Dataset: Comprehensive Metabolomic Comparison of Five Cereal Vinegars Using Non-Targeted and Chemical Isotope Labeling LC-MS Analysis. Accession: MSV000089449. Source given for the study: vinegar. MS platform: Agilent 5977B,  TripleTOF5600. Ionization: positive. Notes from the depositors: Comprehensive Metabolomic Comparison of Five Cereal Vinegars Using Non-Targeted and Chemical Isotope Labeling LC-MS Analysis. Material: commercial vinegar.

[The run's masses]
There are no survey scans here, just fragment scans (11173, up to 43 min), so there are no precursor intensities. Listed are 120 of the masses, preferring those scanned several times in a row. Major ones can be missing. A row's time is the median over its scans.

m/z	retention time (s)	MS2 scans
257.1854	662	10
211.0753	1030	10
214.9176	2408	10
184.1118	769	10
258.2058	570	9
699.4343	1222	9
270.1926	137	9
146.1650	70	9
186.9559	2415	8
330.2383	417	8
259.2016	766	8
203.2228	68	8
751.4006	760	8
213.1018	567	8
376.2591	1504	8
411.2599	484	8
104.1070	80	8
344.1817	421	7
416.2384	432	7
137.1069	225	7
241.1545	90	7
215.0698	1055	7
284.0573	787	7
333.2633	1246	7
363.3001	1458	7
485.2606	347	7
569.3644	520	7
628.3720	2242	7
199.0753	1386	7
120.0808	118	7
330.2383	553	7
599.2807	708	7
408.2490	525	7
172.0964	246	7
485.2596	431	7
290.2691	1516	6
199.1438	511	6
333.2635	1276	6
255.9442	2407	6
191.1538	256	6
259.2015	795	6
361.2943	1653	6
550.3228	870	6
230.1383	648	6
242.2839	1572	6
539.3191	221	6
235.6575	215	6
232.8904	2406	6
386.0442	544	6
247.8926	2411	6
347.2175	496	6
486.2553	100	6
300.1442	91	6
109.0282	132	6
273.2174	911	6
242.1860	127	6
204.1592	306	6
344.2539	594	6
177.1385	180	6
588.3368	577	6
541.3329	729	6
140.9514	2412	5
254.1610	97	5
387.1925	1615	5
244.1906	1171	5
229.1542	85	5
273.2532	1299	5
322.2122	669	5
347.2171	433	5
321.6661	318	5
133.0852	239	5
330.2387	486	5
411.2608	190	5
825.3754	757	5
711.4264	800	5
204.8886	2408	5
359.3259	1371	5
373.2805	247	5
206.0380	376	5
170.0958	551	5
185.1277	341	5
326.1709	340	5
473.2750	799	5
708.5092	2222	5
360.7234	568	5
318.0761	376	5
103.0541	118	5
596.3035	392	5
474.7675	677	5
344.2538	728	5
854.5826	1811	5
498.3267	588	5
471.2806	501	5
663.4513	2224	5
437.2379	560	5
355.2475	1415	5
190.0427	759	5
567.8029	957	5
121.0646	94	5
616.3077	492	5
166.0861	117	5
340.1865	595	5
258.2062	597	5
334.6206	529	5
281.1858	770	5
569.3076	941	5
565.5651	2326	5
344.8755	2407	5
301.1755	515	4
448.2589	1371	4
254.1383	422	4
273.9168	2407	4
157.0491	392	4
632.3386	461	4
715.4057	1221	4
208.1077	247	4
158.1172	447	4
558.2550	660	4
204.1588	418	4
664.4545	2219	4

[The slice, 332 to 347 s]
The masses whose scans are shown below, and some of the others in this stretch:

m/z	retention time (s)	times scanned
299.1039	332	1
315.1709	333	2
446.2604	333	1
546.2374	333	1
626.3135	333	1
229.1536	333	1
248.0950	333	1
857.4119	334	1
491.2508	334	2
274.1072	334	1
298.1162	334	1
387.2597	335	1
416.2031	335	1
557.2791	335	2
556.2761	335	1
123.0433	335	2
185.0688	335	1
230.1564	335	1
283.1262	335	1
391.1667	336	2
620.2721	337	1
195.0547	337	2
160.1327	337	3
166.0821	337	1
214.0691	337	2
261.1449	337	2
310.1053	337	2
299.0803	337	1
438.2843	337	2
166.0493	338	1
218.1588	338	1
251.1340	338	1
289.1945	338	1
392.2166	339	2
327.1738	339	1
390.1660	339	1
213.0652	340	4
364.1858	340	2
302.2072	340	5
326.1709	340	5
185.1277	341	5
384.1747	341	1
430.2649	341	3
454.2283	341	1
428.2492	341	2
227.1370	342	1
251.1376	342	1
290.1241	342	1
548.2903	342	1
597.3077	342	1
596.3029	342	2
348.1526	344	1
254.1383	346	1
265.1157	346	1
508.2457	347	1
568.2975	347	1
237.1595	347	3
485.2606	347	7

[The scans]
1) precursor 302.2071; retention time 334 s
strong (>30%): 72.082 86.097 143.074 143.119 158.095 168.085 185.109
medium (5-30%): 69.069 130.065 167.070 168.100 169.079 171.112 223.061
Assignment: Ion C14H28N3O4+, likely [M+H]+ of C14H27N3O4; structure open. This scan alone may not settle the call. (p = 0.91).
Ranked candidates for C14H27N3O4 [M+H]+:
- Ala-Val-Ile, CCC(C)C(NC(=O)C(NC(=O)C(C)N)C(C)C)C(=O)O: 0.16
- Ala-Val-Leu, CC(C)CC(NC(=O)C(NC(=O)C(C)N)C(C)C)C(=O)O: 0.11
- something else: 0.73
Annotated peaks:
- 185.109: C12H13N2+
- 171.112: C8H15N2O2+
- 143.119: C7H15N2O+
- 143.074: C10H9N+•
- 130.065: C9H8N+
- 86.097: C5H12N+
- 72.082: C4H10N+

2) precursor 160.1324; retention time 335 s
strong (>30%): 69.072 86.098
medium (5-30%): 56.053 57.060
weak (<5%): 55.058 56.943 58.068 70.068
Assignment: Ion formula C8H18NO2+; adduct and structure open. Much of the strong signal is not assigned to this ion.

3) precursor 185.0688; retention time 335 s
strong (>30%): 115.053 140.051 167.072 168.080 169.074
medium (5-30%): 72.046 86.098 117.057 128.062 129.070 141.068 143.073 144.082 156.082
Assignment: No confident formula. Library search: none.

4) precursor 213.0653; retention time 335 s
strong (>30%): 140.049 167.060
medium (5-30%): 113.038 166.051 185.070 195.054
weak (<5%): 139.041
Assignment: Ion C12H9N2O2+, likely [M+H]+ of C12H8N2O2; structure open. (p = 0.99).
Ranked candidates for C12H8N2O2 [M+H]+:
- 1H-pyrrolo[3,2-h]quinoline-2-carboxylic acid, O=C(O)c1cc2ccc3cccnc3c2[nH]1: 0.05
- 9H-pyrido[3,4-b]indole-3-carboxylic acid, O=C(O)c1cc2c(cn1)[nH]c1ccccc12: 0.05
- something else: 0.90
Annotated peaks:
- 195.054: C12H7N2O+ (loss of H2O)
- 185.070: C11H9N2O+ (loss of CO)
- 167.060: C11H7N2+ (loss of CH2O2)
- 140.049: C10H6N+ (loss of C2H3NO2)
- 113.038: C9H5+

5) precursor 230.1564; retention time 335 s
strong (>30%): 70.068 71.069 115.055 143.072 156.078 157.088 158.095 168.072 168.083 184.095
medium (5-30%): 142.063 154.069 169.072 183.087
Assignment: No confident formula. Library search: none.

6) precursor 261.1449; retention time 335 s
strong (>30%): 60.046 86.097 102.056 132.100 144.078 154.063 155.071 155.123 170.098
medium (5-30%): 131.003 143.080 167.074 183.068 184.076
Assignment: Tentative composition C11H21N2O5+. This scan alone may not settle the call.

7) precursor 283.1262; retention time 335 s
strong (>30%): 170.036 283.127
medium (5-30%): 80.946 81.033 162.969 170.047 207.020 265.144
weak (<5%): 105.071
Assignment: Tentative composition C11H20N2NaO5+. Another ion of the same compound would help confirm this. Much of the strong signal is not assigned to this ion.

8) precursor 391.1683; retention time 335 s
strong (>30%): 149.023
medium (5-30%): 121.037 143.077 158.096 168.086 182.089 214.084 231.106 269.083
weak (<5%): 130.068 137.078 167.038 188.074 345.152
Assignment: [M+H]+ of C19H23N3O6; a weak lead is O=C1CCC(C(=O)NC(Cc2ccc(O)cc2)C(=O)N2CCCC2C(=O)O)N1 or something close to it. What was isolated is the M+1 isotope of that ion. (p = 0.51)

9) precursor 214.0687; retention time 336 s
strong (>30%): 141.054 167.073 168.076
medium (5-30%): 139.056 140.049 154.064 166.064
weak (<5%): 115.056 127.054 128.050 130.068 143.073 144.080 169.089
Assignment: Ion formula C12H9N2O2+; adduct and structure open. What was isolated is the M+1 isotope of that ion.

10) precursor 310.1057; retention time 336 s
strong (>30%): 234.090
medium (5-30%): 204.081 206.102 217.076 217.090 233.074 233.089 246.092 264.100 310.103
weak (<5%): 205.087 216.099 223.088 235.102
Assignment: Tentative formulas, best first: C10H20N3O6S+ 0.24. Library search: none.

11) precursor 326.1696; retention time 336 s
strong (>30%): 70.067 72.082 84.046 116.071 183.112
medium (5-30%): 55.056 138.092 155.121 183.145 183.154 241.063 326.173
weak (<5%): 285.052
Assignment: Small ions: 138.092 C8H12NO+, 116.071 C5H10NO2+, 84.046 C4H6NO+, 72.082 C4H10N+. No confident formula. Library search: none.

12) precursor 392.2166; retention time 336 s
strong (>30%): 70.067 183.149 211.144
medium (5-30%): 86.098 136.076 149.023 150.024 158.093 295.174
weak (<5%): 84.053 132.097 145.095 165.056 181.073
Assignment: Ion C20H30N3O5+, likely [M+H]+ of C20H29N3O5; structure open. (p = 0.96).
Ranked candidates for C20H29N3O5 [M+H]+:
- Pro-Ile-Tyr, CCC(C)C(NC(=O)C1CCCN1)C(=O)NC(Cc1ccc(O)cc1)C(=O)O: 0.25
- Pro-Leu-Tyr, CC(C)CC(NC(=O)C1CCCN1)C(=O)NC(Cc1ccc(O)cc1)C(=O)O: 0.06
- something else: 0.69
Annotated peaks:
- 211.144: C11H19N2O2+
- 183.149: C10H19N2O+
- 158.093: C6H12N3O2+
- 149.023: C8H5O3+
- 136.076: C8H10NO+
- 86.098: C5H12N+

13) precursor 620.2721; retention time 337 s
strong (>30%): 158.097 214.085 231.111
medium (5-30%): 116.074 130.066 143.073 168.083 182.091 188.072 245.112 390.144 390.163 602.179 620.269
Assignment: Small ions: 158.097 C11H12N+, 130.066 C9H8N+. No confident formula. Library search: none.

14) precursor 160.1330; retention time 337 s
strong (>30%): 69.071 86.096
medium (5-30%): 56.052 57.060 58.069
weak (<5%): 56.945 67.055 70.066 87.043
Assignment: Ion formula C8H18NO2+; adduct and structure open.

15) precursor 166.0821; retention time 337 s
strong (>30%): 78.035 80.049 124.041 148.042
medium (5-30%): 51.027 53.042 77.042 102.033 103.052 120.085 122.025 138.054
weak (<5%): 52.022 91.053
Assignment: No confident formula. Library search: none.

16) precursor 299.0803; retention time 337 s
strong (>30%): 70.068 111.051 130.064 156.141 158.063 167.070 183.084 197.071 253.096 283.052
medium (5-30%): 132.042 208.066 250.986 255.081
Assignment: Losses from the precursor: C2H8NO4P to 158.063. Tentative formulas, best first: C11H15N4O4S+ 0.12. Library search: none.

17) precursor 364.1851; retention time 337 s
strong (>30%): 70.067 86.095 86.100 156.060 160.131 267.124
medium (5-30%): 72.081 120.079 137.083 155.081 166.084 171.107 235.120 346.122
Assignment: Small ions: 72.081 C4H10N+. No confident formula. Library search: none.

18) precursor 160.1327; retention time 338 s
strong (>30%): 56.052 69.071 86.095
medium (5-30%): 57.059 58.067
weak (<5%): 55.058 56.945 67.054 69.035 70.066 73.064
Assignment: Ion formula C8H18NO2+; adduct and structure open. Much of the strong signal is not assigned to this ion.

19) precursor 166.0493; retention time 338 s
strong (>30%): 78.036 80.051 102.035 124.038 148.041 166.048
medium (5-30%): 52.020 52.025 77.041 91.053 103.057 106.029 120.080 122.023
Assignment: Losses from the precursor: C2H2O to 124.038, CH2O2 + H2O to 102.035. Small ions: 102.035 C7H4N+. No confident formula. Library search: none.

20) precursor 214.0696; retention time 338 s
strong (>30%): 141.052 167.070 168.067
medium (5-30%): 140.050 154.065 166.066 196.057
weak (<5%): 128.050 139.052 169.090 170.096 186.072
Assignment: Tentative composition C12H9N2O2+. What was isolated is the M+1 isotope of that ion.

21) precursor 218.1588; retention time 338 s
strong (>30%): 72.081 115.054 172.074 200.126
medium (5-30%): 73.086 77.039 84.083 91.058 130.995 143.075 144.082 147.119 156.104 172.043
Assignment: Small ions: 72.081 C4H10N+. No confident formula. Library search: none.

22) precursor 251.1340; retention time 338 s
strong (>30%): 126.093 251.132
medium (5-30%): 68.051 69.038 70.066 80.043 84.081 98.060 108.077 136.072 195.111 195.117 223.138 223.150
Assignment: Small ions: 84.081 C5H10N+, 70.066 C4H8N+. No confident formula. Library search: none.

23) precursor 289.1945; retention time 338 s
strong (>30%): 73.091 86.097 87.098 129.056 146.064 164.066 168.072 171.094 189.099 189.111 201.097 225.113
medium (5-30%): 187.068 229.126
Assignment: Small ions: 86.097 C5H12N+. No confident formula. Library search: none.

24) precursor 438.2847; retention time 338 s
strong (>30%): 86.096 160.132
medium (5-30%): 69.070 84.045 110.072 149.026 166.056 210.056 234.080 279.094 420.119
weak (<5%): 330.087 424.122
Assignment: Small ions: 86.096 C5H12N+, 84.045 C4H6NO+, 69.070 C5H9+. No confident formula. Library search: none.

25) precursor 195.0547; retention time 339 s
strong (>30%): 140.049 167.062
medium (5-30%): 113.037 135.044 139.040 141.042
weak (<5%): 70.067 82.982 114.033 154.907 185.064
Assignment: Elutes with scan 4, and together they fit one molecule, C12H8N2O2, as [M+H]+ there and [M+H-H2O]+ here. That would make the ion C12H7N2O+.

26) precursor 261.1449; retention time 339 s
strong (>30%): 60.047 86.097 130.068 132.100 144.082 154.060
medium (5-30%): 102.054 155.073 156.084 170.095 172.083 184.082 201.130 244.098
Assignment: Ion C11H21N2O5+, likely [M+H]+ of C11H20N2O5; structure open.

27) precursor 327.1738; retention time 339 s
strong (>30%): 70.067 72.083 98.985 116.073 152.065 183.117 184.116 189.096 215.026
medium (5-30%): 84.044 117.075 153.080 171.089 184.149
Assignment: Ion formula C15H24N3O5+; adduct and structure open. What was isolated is the M+1 isotope of that ion.

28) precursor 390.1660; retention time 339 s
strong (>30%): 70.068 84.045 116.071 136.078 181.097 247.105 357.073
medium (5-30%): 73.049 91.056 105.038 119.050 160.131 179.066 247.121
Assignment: [M+H]+ of C19H23N3O6; a weak lead is O=C1CCC(C(=O)NC(Cc2ccc(O)cc2)C(=O)N2CCCC2C(=O)O)N1 or something close to it. (p = 0.52).
Ranked candidates:
- O=C1CCC(C(=O)NC(Cc2ccc(O)cc2)C(=O)N2CCCC2C(=O)O)N1 as [M+H]+: 0.37
- Glu-Tyr-Pro, NC(CCC(=O)O)C(=O)NC(Cc1ccc(O)cc1)C(=O)N1CCCC1C(=O)O as [M+H-H2O]+: 0.22
- something else: 0.41
Annotated peaks:
- 247.121: C14H17NO3+•
- 181.097: C9H13N2O2+
- 179.066: C5H11N2O5+
- 119.050: C8H7O+
- 116.071: C5H10NO2+
- 84.045: C4H6NO+

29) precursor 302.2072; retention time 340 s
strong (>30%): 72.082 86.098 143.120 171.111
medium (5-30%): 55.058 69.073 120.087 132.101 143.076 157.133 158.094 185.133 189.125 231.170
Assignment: Tentative composition C14H28N3O4+. The call may need more than this one scan.

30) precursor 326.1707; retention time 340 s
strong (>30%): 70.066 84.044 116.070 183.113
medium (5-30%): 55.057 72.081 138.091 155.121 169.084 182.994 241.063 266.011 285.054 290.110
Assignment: Ion C15H24N3O5+, likely [M+H]+ of C15H23N3O5; structure open. (p = 0.85). Class: Carboxylic acids and derivatives.
Ranked candidates:
- CC(C)C(NC(=O)C1CCC(=O)N1)C(=O)N1CCCC1C(=O)O as [M+H]+ (in silico): 0.17
- Glu-Val-Pro, CC(C)C(NC(=O)C(N)CCC(=O)O)C(=O)N1CCCC1C(=O)O as [M+H-H2O]+: 0.08
- something else: 0.75
Annotated peaks:
- 183.113: C9H15N2O2+
- 138.091: C8H12NO+
- 116.070: C5H10NO2+
- 84.044: C4H6NO+
- 72.081: C4H10N+
- 70.066: C4H8N+

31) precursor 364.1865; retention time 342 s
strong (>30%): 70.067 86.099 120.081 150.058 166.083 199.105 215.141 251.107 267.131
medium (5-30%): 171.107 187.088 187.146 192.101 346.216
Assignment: Small ions: 120.081 C8H10N+. No confident formula. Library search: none.

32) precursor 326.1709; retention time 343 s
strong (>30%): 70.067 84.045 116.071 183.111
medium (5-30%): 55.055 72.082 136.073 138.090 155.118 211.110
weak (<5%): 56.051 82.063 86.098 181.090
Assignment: Ion C15H24N3O5+, likely [M+H]+ of C15H23N3O5; structure open.

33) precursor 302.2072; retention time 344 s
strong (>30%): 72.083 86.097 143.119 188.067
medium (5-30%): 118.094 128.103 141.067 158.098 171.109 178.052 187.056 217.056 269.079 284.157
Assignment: Tentative composition C14H28N3O4+. (p = 0.68).
Ranked candidates for C14H27N3O4 [M+H]+:
- Ala-Val-Leu, CC(C)CC(NC(=O)C(NC(=O)C(C)N)C(C)C)C(=O)O: 0.17
- Gly-Ile-Ile, CCC(C)C(NC(=O)C(NC(=O)CN)C(C)CC)C(=O)O: 0.10
- Val-Ala-Ile, CCC(C)C(NC(=O)C(C)NC(=O)C(N)C(C)C)C(=O)O: 0.06
- Gly-Ile-Leu, CCC(C)C(NC(=O)CN)C(=O)NC(CC(C)C)C(=O)O: 0.06
- Gly-Leu-Ile, CCC(C)C(NC(=O)C(CC(C)C)NC(=O)CN)C(=O)O: 0.04
- something else: 0.57
Annotated peaks:
- 188.067: C6H10N3O4+
- 143.119: C7H15N2O+
- 141.067: C6H9N2O2+
- 86.097: C5H12N+

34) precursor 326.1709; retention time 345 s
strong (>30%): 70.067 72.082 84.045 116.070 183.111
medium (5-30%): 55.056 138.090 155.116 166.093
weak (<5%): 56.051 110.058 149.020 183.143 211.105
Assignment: Small ions: 116.070 C5H10NO2+, 84.045 C4H6NO+, 72.082 C4H10N+. No confident formula. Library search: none.

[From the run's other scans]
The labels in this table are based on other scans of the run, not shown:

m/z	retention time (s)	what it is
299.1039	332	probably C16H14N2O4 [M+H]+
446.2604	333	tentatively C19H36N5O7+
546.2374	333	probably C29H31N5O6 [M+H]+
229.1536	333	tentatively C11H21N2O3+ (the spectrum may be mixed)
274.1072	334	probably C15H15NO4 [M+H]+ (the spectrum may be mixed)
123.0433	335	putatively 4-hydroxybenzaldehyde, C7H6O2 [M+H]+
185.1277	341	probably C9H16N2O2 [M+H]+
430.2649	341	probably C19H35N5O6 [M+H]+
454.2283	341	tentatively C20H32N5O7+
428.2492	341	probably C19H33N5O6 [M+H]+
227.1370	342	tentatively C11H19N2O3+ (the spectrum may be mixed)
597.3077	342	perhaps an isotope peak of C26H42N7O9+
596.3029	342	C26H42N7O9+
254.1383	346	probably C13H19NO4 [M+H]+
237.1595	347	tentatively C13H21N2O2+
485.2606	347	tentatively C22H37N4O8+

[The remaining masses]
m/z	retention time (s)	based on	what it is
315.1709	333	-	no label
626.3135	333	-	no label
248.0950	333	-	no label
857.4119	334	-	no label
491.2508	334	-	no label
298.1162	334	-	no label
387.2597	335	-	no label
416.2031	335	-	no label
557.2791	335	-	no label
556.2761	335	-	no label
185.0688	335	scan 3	no label
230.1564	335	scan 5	no label
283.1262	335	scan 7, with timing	probably [M+Na]+ of the molecule that gives 261.1449 (C11H20N2O5)
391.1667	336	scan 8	perhaps an isotope peak of C19H24N3O6+
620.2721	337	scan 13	no label
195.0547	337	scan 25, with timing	probably [M+H-H2O]+ of the molecule that gives 213.0652 (C12H8N2O2)
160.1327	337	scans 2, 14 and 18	probably C8H18NO2+ (the spectrum may be mixed)
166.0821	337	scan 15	no label
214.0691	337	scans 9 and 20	perhaps an isotope peak of C12H9N2O2+
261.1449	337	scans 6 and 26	probably C11H20N2O5 [M+H]+
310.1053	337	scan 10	no label
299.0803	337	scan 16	no label
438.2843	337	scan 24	no label
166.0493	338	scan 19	no label
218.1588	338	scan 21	no label
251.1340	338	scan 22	no label
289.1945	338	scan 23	no label
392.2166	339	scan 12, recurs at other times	probably C20H29N3O5 [M+H]+ (perhaps background, or a peak's tail)
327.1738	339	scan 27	perhaps an isotope peak of C15H24N3O5+
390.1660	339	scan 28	tentatively O=C1CCC(C(=O)NC(Cc2ccc(O)cc2)C(=O)N2CCCC2C(=O)O)N1 or an isomer, C19H23N3O6 [M+H]+
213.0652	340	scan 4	probably C12H8N2O2 [M+H]+
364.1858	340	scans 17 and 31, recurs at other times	no label (perhaps background, or a peak's tail)
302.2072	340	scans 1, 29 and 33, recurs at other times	probably C14H27N3O4 [M+H]+ (perhaps background, or a peak's tail)
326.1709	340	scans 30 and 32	probably C15H23N3O5 [M+H]+
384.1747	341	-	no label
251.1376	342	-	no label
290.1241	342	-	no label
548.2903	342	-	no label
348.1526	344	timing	probably [M+Na]+ of the molecule that gives 326.1709 (C15H23N3O5)
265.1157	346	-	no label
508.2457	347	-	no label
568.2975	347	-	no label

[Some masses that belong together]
- At 337 s, 2 masses probably come from one molecule, C11H20N2O5: 261.1449 [M+H]+ and 283.1262 [M+Na]+.
- At 340 s, 2 masses probably come from one molecule, C12H8N2O2: 213.0652 [M+H]+ and 195.0547 [M+H-H2O]+.
- At 340 s, 2 masses probably come from one molecule, C15H23N3O5: 326.1709 [M+H]+ and 348.1526 [M+Na]+.